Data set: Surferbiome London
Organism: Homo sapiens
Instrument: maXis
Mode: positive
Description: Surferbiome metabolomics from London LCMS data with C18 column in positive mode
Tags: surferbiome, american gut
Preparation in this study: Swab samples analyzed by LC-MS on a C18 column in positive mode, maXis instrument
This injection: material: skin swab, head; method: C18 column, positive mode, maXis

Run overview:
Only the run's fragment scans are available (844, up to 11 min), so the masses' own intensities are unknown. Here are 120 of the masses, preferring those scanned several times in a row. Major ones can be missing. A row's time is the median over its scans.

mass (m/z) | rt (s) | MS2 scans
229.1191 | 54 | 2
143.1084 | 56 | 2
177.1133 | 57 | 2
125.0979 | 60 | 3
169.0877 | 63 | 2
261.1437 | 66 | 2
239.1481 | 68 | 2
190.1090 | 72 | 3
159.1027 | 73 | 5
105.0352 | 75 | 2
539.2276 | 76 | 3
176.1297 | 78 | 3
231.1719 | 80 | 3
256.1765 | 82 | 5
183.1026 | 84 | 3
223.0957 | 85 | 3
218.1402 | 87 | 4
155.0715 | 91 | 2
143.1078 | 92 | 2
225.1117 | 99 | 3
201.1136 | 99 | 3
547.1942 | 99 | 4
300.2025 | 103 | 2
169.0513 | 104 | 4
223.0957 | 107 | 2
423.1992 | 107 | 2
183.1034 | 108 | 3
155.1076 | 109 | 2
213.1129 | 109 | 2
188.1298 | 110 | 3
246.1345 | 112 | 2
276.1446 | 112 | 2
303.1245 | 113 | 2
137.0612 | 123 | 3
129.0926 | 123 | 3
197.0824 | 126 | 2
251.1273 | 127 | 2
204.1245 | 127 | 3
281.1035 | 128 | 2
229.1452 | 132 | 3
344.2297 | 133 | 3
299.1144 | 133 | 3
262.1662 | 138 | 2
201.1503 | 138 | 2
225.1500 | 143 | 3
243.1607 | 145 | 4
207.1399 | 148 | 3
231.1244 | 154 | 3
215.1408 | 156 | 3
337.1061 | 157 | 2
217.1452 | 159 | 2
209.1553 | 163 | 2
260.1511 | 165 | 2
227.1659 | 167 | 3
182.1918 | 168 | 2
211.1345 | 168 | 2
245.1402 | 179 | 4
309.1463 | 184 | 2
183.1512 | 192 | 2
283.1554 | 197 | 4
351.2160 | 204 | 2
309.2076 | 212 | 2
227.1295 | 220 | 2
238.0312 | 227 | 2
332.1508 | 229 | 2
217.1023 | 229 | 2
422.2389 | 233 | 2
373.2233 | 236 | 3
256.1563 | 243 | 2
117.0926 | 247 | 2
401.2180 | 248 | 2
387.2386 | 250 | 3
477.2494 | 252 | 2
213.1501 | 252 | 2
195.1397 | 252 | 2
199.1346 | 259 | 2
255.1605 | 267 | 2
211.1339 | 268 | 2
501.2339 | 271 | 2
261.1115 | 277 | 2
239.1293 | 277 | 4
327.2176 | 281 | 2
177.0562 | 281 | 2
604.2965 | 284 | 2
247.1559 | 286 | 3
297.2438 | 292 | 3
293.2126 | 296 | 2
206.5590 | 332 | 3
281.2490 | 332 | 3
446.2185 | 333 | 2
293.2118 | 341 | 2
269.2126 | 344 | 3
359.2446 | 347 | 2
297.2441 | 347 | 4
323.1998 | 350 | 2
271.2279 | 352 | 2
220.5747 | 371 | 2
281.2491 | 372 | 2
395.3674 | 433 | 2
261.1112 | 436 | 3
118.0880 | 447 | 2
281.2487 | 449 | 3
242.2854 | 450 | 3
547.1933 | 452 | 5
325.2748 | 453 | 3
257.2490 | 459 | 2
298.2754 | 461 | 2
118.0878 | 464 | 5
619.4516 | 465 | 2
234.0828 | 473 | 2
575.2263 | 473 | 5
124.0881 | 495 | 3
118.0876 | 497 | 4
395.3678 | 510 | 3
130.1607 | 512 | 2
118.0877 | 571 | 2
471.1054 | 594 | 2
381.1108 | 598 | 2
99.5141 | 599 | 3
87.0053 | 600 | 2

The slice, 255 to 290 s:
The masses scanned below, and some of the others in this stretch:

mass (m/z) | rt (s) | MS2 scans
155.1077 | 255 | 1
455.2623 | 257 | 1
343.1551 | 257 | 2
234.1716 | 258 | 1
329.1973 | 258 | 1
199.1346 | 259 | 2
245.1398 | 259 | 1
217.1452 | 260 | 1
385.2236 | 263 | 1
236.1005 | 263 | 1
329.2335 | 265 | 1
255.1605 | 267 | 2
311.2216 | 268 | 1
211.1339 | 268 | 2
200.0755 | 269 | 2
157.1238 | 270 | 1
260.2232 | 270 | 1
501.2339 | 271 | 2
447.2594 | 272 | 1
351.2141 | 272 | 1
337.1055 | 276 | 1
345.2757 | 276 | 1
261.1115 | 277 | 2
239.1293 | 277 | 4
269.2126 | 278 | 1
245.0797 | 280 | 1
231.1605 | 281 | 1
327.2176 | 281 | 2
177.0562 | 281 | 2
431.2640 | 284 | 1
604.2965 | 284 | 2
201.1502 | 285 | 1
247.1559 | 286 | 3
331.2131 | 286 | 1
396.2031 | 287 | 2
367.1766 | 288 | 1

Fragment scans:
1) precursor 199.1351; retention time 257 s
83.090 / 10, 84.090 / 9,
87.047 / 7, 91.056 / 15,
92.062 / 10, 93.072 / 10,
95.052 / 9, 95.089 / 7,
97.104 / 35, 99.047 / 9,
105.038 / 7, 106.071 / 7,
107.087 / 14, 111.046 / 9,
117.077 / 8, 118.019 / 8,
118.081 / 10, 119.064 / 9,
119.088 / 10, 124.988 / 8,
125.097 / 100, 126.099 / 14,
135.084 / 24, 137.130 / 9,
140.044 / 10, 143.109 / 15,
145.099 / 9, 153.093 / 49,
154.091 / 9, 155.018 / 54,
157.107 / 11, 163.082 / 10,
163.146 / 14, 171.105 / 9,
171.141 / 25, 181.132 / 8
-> Precursor loses C2H6O to 153.093. No formula scored well. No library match.

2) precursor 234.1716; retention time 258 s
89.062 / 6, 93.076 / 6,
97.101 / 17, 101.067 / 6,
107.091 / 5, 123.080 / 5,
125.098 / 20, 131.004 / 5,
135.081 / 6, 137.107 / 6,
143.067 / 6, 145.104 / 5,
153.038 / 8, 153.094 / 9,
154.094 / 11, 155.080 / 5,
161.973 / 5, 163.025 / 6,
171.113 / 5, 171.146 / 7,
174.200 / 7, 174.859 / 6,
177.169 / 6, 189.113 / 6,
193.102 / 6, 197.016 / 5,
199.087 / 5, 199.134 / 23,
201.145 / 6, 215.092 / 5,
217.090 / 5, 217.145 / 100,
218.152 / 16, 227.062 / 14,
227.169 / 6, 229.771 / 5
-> Best ion formula, uncertain: C11H24NO4+. The call may need more than this one scan.

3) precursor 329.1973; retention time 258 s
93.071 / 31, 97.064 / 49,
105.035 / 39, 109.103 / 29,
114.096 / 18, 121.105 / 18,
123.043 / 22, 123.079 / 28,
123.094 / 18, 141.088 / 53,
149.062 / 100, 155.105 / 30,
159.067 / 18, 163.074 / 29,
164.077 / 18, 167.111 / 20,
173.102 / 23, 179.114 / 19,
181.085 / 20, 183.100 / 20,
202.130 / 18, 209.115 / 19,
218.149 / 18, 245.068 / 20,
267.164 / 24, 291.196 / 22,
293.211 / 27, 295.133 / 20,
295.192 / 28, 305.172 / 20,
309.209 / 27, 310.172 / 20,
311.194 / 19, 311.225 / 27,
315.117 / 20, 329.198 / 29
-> By mass alone: 173.102 C6H13N4O2+. No formula scored well. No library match.

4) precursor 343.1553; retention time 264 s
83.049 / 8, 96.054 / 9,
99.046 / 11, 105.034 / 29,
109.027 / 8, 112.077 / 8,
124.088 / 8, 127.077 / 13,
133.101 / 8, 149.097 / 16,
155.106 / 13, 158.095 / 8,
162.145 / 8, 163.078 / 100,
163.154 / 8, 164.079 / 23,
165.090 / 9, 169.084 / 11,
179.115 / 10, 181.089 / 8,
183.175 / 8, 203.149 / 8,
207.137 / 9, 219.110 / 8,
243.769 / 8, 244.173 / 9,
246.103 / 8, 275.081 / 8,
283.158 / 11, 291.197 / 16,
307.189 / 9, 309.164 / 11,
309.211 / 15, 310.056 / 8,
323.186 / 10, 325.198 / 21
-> Best ion formula, uncertain: C20H23O5+. Some main peaks are unassigned, so the spectrum may be mixed.

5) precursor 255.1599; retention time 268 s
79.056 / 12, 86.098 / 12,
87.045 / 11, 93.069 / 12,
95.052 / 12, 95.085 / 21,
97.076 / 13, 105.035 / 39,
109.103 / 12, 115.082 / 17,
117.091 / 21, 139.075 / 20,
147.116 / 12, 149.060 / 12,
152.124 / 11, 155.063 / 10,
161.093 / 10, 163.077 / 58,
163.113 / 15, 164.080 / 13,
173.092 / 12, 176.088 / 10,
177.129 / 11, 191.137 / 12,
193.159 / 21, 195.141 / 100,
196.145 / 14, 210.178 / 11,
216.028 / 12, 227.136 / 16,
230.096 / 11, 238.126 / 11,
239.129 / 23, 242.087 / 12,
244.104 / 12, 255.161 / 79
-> By mass alone: 147.116 C11H15+, 117.091 C6H13O2+, 97.076 C5H9N2+, 95.085 C7H11+, 93.069 C7H9+. No formula scored well. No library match.

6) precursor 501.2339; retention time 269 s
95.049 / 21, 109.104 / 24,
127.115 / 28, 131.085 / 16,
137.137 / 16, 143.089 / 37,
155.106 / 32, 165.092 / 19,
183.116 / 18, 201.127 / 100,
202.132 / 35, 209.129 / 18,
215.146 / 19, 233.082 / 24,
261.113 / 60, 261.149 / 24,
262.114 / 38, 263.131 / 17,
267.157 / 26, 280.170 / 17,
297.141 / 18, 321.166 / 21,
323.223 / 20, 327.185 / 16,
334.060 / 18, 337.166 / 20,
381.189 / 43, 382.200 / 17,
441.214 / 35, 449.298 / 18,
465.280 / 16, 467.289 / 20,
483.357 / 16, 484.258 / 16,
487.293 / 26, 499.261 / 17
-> By mass alone: 155.106 C9H15O2+, 131.085 C10H11+, 95.049 C6H7O+. No formula scored well. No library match.

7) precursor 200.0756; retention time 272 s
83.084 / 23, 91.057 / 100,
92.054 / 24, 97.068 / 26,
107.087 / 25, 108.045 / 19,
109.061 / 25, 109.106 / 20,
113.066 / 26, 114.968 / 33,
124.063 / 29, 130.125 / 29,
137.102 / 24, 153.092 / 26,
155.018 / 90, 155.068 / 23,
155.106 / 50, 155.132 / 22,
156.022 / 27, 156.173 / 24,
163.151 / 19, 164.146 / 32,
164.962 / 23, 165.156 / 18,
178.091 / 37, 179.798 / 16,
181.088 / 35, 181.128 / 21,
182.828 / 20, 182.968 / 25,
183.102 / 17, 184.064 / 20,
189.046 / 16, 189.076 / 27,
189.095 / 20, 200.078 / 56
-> Best ion formula, uncertain: C9H14NO2S+. The call may need more than this one scan.

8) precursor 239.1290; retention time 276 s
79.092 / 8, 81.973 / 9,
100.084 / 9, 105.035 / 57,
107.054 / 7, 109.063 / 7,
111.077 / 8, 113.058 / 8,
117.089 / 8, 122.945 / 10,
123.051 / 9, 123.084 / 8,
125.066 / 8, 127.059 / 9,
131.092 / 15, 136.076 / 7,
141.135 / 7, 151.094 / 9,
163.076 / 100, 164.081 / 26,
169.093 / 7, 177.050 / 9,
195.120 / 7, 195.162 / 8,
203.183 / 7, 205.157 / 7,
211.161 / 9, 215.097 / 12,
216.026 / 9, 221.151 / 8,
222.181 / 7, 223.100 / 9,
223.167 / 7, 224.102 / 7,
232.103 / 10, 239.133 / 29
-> The ion is C13H19O4+. This scan alone may not settle the call.

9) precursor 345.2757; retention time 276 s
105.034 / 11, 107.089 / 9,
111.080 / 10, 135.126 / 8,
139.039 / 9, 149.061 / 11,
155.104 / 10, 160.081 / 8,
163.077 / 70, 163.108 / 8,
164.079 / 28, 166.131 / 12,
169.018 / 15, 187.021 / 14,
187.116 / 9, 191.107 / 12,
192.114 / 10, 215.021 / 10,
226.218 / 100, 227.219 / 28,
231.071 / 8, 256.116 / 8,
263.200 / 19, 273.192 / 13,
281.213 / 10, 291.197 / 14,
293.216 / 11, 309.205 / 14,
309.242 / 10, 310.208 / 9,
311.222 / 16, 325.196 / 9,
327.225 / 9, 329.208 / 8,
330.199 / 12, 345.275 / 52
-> Best ion formula, uncertain: C18H37N2O4+. This scan alone may not settle the call.

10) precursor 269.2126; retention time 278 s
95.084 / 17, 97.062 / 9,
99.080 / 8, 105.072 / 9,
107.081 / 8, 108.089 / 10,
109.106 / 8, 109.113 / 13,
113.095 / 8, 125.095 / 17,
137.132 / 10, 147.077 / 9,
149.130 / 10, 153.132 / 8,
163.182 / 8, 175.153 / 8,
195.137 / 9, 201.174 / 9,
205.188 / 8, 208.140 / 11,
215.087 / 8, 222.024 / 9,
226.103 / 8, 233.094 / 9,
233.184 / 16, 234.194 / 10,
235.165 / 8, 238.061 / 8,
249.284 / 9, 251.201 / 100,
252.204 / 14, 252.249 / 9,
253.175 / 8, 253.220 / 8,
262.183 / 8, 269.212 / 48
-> Best ion formula, uncertain: C16H29O3+.
Peak formulas, by exact mass:
- 269.212: C16H29O3+ (precursor)
- 251.201: C16H27O2+ (loss of H2O)
- 195.137: C12H19O2+ (loss of C4H10O)
- 137.132: C10H17+ (loss of C6H12O3)
- 125.095: C8H13O+ (loss of C8H16O2)
- 113.095: C7H13O+ (loss of C9H16O2)
- 99.080: C6H11O+ (loss of C10H18O2)
- 95.084: C7H11+ (loss of C9H18O3)

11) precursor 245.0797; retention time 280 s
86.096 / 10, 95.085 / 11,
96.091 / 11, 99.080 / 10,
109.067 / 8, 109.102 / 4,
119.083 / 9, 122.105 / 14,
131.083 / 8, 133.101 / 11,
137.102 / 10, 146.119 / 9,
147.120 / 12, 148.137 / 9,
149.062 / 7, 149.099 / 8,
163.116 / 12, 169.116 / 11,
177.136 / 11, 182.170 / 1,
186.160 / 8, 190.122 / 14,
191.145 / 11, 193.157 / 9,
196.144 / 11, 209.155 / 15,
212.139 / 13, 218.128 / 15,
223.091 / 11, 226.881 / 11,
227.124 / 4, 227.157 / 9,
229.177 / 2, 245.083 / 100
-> By mass alone: 133.101 C10H13+, 86.096 C5H12N+. Often a marker: 86.096 (leucine or isoleucine immonium); isomers are possible. No formula scored well. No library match.

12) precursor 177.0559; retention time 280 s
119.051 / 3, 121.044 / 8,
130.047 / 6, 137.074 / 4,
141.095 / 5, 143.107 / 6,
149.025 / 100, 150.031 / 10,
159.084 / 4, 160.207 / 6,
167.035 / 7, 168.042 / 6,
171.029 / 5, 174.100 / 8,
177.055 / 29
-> The ion is C10H9O3+. This scan alone may not settle the call.

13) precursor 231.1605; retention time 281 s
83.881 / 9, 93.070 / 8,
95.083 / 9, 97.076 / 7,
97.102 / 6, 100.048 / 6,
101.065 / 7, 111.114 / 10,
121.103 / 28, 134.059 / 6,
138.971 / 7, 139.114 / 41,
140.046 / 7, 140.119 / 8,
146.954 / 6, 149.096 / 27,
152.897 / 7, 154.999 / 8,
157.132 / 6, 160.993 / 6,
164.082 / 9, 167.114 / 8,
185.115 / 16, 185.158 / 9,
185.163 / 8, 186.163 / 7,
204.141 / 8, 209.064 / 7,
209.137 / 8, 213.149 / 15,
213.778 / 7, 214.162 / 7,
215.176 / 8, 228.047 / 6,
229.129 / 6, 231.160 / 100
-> Precursor loses H2O to 213.149. By mass alone: 97.076 C5H9N2+. No formula scored well. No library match.

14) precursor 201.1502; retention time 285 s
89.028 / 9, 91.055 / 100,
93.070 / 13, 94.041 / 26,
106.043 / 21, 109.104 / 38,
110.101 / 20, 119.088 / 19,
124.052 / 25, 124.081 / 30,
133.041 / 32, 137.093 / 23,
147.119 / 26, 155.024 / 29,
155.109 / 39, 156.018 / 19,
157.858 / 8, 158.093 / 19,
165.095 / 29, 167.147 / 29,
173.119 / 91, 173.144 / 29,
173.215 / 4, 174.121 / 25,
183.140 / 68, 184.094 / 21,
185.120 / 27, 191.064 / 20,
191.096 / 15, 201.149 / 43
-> Best ion formula, uncertain: C11H21O3+. The call may need more than this one scan.

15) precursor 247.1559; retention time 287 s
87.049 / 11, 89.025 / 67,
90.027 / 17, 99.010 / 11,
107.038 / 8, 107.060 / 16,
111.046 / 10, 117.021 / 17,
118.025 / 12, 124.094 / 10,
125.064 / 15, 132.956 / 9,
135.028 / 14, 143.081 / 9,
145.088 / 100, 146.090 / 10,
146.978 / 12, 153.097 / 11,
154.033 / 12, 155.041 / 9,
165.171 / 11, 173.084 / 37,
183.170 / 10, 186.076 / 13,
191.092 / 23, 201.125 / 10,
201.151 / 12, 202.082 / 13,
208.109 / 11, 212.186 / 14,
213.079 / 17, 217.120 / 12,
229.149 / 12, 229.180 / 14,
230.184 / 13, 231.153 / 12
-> Best ion formula, uncertain: C12H23O5+. This scan alone may not settle the call. Some main peaks are unassigned, so the spectrum may be mixed.

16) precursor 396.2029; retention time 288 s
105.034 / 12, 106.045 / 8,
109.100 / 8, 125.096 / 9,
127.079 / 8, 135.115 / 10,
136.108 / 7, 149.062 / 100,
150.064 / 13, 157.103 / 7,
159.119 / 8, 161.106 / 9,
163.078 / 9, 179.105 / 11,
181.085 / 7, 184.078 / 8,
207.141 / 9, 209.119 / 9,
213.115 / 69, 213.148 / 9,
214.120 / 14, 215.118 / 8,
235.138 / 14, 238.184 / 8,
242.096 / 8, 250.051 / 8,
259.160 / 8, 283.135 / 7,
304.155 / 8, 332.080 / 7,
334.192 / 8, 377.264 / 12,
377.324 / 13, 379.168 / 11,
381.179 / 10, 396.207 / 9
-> By mass alone: 161.106 C10H13N2+, 125.096 C8H13O+, 109.100 C8H13+. No formula scored well. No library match.

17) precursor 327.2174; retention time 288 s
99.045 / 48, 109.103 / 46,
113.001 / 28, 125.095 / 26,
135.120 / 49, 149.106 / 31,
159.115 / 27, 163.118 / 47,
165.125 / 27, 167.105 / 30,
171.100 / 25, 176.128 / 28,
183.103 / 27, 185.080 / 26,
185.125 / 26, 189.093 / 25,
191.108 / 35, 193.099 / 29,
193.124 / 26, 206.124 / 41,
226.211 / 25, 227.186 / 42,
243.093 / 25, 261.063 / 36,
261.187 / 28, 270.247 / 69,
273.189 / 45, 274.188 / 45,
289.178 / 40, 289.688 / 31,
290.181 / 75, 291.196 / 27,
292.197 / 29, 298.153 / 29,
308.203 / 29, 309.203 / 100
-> Best ion formula, uncertain: C18H31O5+. This scan alone may not settle the call. Some main peaks are unassigned, so the spectrum may be mixed.

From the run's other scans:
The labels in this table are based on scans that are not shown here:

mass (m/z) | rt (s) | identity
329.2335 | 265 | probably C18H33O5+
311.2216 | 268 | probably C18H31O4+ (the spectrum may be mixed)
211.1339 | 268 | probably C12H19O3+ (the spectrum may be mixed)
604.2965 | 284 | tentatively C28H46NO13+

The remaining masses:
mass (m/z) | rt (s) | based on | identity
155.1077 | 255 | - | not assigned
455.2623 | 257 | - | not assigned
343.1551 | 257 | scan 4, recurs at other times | tentatively C20H23O5+ (the spectrum may be mixed) (perhaps background, or a peak's tail)
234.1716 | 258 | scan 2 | tentatively C11H24NO4+
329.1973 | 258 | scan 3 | not assigned
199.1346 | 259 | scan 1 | not assigned
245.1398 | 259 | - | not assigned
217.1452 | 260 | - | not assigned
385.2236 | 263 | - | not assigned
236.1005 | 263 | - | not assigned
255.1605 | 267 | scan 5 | not assigned
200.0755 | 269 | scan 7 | tentatively C9H14NO2S+
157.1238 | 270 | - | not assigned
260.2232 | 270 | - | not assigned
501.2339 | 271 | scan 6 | not assigned
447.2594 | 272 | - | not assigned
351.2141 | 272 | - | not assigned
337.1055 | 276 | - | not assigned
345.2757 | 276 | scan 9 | tentatively C18H37N2O4+
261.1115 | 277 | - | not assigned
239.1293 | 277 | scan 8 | probably C13H19O4+
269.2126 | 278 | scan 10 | tentatively C16H29O3+
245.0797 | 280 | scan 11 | not assigned
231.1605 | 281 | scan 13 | not assigned
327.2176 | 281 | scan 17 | tentatively C18H31O5+ (the spectrum may be mixed)
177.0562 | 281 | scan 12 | probably C10H9O3+
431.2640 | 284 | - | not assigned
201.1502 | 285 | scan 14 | tentatively C11H21O3+
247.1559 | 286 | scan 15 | tentatively C12H23O5+ (the spectrum may be mixed)
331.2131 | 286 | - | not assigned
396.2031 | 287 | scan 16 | not assigned
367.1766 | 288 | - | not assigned